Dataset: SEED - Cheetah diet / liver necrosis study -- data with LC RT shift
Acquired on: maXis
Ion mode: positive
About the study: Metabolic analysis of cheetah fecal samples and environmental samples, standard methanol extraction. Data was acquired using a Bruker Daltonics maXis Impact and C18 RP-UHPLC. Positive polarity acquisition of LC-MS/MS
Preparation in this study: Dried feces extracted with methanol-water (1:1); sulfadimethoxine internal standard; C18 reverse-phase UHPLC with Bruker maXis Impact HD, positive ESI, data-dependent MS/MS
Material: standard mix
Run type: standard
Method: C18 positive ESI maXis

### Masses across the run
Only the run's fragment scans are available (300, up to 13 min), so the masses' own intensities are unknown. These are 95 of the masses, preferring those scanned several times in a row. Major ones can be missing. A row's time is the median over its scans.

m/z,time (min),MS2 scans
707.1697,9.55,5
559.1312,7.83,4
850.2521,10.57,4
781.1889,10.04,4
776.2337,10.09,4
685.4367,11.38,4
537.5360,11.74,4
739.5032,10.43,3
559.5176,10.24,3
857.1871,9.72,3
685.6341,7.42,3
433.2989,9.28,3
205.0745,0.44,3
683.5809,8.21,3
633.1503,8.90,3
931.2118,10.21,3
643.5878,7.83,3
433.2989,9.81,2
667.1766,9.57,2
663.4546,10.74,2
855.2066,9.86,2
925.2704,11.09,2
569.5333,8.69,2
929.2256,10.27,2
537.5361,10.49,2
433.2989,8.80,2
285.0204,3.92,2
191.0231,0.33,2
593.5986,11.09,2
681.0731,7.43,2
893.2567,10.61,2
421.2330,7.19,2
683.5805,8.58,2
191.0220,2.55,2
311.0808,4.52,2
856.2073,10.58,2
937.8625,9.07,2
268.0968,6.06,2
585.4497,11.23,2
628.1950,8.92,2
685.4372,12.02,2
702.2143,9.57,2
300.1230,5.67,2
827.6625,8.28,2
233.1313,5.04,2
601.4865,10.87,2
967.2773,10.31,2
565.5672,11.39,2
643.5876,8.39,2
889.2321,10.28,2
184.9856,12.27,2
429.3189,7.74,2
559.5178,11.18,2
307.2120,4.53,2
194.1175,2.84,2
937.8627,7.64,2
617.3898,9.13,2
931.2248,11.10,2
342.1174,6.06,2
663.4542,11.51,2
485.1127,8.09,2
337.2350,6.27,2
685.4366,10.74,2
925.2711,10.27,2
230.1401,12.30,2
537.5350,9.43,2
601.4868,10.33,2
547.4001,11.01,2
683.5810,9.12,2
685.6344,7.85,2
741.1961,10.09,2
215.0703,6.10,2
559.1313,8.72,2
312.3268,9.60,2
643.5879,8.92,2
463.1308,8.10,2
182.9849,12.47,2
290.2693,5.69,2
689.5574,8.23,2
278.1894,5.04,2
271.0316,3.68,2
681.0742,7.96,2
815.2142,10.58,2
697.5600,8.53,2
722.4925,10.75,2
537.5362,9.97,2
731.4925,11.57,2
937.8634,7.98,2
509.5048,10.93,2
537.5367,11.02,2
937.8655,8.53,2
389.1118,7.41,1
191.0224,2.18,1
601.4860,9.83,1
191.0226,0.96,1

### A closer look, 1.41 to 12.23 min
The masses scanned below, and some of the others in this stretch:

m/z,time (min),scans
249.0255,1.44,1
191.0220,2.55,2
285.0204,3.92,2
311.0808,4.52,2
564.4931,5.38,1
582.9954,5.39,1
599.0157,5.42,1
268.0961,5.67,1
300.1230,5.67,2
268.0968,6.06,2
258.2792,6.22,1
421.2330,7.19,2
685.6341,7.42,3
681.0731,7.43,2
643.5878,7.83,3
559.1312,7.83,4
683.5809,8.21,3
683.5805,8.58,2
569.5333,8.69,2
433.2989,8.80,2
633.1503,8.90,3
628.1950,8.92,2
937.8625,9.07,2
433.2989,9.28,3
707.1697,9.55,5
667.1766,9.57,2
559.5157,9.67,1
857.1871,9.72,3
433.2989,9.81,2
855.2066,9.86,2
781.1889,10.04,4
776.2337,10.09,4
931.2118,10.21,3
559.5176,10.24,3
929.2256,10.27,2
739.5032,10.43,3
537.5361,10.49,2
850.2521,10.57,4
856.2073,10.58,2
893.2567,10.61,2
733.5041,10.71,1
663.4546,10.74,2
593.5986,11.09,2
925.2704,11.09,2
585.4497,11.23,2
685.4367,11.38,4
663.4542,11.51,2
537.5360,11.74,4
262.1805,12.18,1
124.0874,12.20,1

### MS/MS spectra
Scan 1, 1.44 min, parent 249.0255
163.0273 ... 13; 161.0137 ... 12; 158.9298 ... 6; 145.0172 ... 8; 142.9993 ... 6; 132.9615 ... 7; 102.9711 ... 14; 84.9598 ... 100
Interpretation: Reads as inorganic or metal-containing ion.

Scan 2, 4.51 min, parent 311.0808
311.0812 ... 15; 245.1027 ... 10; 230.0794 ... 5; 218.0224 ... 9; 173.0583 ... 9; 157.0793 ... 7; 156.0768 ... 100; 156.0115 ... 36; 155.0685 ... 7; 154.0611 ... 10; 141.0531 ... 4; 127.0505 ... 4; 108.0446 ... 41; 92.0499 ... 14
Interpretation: [M+H]+ of C12H14N4O4S, probably Sulfadimethoxine, COc1cc(NS(=O)(=O)c2ccc(N)cc2)nc(OC)n1. Class: Benzene and substituted derivatives.
Peak assignments:
311.0812 C12H15N4O4S+ precursor
245.1027 C12H13N4O2+ (H2O2S lost)
218.0224 C6H8N3O4S+ (piece *S(=O)(=O)Nc1cc(OC)nc(OC)n1)
156.0768 C6H10N3O2+ (piece *Nc1cc(OC)nc(OC)n1)
156.0115 C6H6NO2S+ (piece *S(=O)(=O)c1ccc(N)cc1)
154.0611 C6H8N3O2+ (piece *Nc1cc(OC)nc(OC)n1)
127.0505 C5H7N2O2+ (C7H8N2O2S lost)
108.0446 C6H6NO+
92.0499 C6H6N+ (piece *c1ccc(N)cc1)
Chance of each structure for C12H14N4O4S [M+H]+:
Sulfadimethoxine, COc1cc(NS(=O)(=O)c2ccc(N)cc2)nc(OC)n1, p=0.79
sulphamoprine, COc1cc(OC)nc(NS(=O)(=O)c2ccc(N)cc2)n1, p=0.09
Sulfadoxine, COc1ncnc(NS(=O)(=O)c2ccc(N)cc2)c1OC, p=0.05
something else, p=0.07

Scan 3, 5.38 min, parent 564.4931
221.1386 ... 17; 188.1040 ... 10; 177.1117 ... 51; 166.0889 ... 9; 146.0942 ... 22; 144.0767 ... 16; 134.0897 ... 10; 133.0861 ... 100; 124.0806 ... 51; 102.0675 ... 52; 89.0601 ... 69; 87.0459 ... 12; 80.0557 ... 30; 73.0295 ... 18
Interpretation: Fragments with one fitting formula: 144.0767 C5H10N3O2+, 133.0861 C6H13O3+, 89.0601 C4H9O2+. Formula: undetermined. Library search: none.

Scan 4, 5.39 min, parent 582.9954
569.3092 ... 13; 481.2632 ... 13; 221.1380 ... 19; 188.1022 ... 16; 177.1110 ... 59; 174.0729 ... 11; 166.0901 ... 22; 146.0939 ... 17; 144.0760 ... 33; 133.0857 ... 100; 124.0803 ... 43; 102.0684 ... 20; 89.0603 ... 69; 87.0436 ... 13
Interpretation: Fragments with one fitting formula: 144.0760 C5H10N3O2+, 89.0603 C4H9O2+, 87.0436 C4H7O2+. Formula: undetermined. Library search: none.

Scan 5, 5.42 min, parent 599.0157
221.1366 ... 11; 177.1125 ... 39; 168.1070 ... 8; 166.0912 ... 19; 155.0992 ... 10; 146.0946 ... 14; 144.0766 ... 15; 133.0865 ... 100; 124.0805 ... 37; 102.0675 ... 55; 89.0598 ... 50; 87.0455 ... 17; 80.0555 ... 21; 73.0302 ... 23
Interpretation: Fragments with one fitting formula: 144.0766 C5H10N3O2+, 133.0865 C6H13O3+, 89.0598 C4H9O2+. Formula: undetermined. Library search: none.

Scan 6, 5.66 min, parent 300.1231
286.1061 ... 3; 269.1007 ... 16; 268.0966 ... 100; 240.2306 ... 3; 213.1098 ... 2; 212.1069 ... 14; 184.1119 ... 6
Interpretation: Likely formula C17H17NO4 ([M+H]+, ion C17H18NO4+). Class: Coumarins and derivatives.
Peak assignments:
268.0966 C16H14NO3+ (CH4O lost)
212.1069 C14H14NO+ (C3H4O3 lost)
184.1119 C13H14N+ (C4H4O4 lost)
Chance of each structure for C17H17NO4 [M+H]+:
COC(=O)c1cc2cc3c4c(c2oc1=O)CCCN4CCC3 (in silico), p=0.20
something else, p=0.80

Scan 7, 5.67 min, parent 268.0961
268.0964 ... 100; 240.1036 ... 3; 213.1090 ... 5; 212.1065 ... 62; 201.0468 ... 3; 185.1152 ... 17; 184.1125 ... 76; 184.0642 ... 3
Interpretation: Composition C16H14NO3+; not identified further. Class: Coumarins and derivatives.
Peak assignments:
268.0964 C16H14NO3+ precursor
212.1065 C14H14NO+ (C2O2 lost)
184.1125 C13H14N+ (C3O3 lost)

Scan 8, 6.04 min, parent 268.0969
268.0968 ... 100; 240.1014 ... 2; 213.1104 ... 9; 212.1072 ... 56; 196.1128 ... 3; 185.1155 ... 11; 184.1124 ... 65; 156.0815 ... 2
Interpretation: Composition C16H14NO3+; not identified further. Class: Coumarins and derivatives. Possibly formed in the source.
Peak assignments:
268.0968 C16H14NO3+ precursor
212.1072 C14H14NO+ (C2O2 lost)
196.1128 C14H14N+ (C2O3 lost)
184.1124 C13H14N+ (C3O3 lost)

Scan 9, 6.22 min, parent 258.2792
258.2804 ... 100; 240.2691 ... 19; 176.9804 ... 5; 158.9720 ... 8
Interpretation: Composition C16H36NO+; not identified further.
Peak assignments:
258.2804 C16H36NO+ precursor
240.2691 C16H34N+ (H2O lost)
Chance of each structure for C16H35NO [M+H]+:
16-aminohexadecan-1-ol, NCCCCCCCCCCCCCCCCO, p=0.22
1-aminohexadecan-2-ol, CCCCCCCCCCCCCCC(O)CN, p=0.04
something else, p=0.74

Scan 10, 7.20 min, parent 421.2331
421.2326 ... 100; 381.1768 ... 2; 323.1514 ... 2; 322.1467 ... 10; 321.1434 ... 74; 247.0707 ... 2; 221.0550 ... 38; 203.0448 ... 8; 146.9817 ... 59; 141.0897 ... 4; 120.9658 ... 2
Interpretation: Likely formula C18H39O7P ([M+Na]+, ion C18H39NaO7P+).
Peak assignments:
421.2326 C18H39NaO7P+ precursor
321.1434 C12H27NaO6P+ (C6H12O lost)
221.0550 C6H15NaO5P+
203.0448 C6H13NaO4P+
146.9817 C2H5NaO4P+
Chance of each structure for C18H39O7P [M+Na]+:
Tri(butoxyethyl)phosphate, CCCCOCCOP(=O)(OCCOCCCC)OCCOCCCC, p=0.17
something else, p=0.83

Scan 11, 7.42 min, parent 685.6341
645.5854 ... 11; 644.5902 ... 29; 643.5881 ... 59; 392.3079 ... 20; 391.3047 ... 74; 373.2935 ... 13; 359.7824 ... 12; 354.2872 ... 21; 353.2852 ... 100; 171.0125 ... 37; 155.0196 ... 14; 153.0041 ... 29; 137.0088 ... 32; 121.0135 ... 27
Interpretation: Losses from the precursor: C3H6 to 643.5881. Candidate ion formulas, none certain: C42H85O6+ 0.85. The first would be C42H84O6 as [M+H]+. Assuming C42H85O6+: assigned product ions: 643.5881 C39H79O6+, 391.3047 C21H43O6+, 373.2935 C21H41O5+, 137.0088 C3H5O6+, 121.0135 C3H5O5+. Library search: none.

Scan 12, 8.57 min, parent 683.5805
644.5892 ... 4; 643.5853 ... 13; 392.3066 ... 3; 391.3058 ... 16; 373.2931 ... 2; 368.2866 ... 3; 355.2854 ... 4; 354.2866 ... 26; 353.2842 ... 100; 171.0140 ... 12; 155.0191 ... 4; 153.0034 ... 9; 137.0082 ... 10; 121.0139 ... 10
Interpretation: Candidate ion formulas, none certain: C41H79O7+ 0.48. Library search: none.

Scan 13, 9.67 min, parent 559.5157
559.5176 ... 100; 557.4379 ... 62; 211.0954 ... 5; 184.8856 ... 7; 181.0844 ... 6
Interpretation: Composition C34H68N2NaO2+; not identified further. This ion alone may not settle the call.

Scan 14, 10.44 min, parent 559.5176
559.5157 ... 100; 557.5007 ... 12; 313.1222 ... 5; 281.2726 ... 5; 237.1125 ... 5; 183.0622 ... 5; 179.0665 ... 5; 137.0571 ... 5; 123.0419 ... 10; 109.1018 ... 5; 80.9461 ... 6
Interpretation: Composition C34H68N2NaO2+; not identified further. This ion alone may not settle the call.

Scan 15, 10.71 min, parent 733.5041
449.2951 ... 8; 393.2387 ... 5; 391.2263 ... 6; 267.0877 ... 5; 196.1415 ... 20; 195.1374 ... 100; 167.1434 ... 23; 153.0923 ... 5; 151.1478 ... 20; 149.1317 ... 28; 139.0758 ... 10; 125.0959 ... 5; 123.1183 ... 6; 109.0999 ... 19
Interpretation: Fragments with one fitting formula: 167.1434 C11H19O+, 151.1478 C11H19+, 149.1317 C11H17+, 139.0758 C8H11O2+. Formula: undetermined. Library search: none.

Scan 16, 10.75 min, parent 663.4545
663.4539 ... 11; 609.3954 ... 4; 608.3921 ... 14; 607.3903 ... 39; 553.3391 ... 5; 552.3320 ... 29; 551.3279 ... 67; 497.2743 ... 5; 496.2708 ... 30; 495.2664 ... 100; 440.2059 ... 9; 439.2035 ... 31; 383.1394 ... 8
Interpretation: Tris(2,4-di-tert-butylphenyl)phosphate, C42H63O4P, [M+H]+, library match (level 2). SMILES CC(C)(C)c1ccc(OP(=O)(Oc2ccc(C(C)(C)C)cc2C(C)(C)C)Oc2ccc(C(C)(C)C)cc2C(C)(C)C)c(C(C)(C)C)c1.
Peak assignments:
663.4539 C42H64O4P+ precursor
607.3903 C38H56O4P+ (C4H8 lost)
551.3279 C34H48O4P+ (C8H16 lost)
495.2664 C30H40O4P+ (C12H24 lost)
439.2035 C26H32O4P+
383.1394 C22H24O4P+

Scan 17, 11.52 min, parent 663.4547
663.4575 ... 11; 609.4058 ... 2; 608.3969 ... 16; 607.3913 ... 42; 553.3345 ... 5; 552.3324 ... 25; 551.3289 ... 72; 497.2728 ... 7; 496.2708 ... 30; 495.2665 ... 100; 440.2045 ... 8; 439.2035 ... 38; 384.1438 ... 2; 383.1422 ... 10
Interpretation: [M+H]+, C42H63O4P, c1(OP(=O)(Oc2ccc(C(C)(C)C)cc2C(C)(C)C)Oc2ccc(C(C)(C)C)cc2C(C)(C)C)ccc(C(C)(C)C)cc1C(C)(C)C, Tris(2,4-di-tert-butylphenyl)phosphate [level 2] No standard was run, so an isomer is possible. Belongs to Organic acids and derivatives / Organic phosphoric acids and derivatives.
Peak assignments:
663.4575 C42H64O4P+ precursor
607.3913 C38H56O4P+ (C4H8 lost)
551.3289 C34H48O4P+ (C8H16 lost)
495.2665 C30H40O4P+ (C12H24 lost)
439.2035 C26H32O4P+
383.1422 C22H24O4P+

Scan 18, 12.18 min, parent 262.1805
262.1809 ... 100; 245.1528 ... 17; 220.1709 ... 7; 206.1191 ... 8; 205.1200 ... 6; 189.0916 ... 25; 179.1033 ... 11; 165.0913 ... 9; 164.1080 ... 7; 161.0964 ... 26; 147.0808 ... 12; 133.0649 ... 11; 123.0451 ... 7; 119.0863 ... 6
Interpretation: Composition C16H24NO2+; not identified further.
Peak assignments:
262.1809 C16H24NO2+ precursor
245.1528 C16H21O2+ (NH3 lost)
189.0916 C12H13O2+ (C4H11N lost)
165.0913 C10H13O2+ (C6H11N lost)
164.1080 C10H14NO+ (C6H10O lost)
161.0964 C11H13O+ (C5H11NO lost)
147.0808 C10H11O+ (C6H13NO lost)
133.0649 C9H9O+ (C7H15NO lost)
119.0863 C9H11+ (C7H13NO2 lost)

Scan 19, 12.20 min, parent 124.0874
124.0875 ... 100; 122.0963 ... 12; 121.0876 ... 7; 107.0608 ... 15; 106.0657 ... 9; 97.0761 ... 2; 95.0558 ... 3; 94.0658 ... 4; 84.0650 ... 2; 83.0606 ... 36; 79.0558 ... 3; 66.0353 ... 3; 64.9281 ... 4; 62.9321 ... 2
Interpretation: Composition C6H10N3+; not identified further. Class: Diazines.
Peak assignments:
124.0875 C6H10N3+ precursor
107.0608 C6H7N2+ (NH3 lost)
97.0761 C5H9N2+ (HCN lost)
83.0606 C4H7N2+ (C2H3N lost)

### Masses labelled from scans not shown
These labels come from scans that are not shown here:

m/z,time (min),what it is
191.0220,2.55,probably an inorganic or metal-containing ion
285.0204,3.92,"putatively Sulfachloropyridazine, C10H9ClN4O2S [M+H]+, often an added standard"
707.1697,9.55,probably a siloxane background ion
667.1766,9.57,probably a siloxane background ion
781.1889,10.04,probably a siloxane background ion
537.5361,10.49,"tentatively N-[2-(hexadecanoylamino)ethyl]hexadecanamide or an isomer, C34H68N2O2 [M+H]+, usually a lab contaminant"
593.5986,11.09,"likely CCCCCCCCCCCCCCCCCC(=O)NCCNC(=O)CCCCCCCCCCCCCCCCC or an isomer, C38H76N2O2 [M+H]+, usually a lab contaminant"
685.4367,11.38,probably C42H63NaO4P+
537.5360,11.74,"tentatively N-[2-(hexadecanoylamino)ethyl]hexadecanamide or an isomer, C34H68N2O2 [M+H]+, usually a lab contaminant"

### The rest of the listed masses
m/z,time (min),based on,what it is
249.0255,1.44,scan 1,probably an inorganic or metal-containing ion
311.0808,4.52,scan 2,"likely Sulfadimethoxine, C12H14N4O4S [M+H]+, often an added standard"
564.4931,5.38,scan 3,unknown
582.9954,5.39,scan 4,unknown
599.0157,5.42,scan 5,unknown
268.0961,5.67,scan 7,C16H14NO3+
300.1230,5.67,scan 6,probably C17H17NO4 [M+H]+
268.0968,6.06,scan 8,C16H14NO3+
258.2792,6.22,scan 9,C16H36NO+
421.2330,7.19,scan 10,probably C18H39O7P [M+Na]+
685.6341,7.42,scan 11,unknown
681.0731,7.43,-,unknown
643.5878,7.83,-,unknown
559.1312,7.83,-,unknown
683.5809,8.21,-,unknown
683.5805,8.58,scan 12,unknown
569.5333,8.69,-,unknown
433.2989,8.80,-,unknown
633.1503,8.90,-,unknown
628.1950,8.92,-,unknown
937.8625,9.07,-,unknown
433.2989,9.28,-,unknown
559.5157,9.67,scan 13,probably C34H68N2NaO2+
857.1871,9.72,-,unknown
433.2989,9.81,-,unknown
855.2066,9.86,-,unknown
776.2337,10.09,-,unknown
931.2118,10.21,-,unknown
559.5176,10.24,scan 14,probably C34H68N2NaO2+
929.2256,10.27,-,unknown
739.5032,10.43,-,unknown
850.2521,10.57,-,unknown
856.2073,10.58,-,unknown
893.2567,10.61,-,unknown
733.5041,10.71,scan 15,unknown
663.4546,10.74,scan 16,"putatively Tris(2,4-di-tert-butylphenyl)phosphate, C42H63O4P [M+H]+, usually a lab contaminant"
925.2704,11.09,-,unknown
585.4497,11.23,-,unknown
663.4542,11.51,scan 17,"putatively Tris(2,4-di-tert-butylphenyl)phosphate, C42H63O4P [M+H]+, usually a lab contaminant"
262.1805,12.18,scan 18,C16H24NO2+
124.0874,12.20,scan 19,C6H10N3+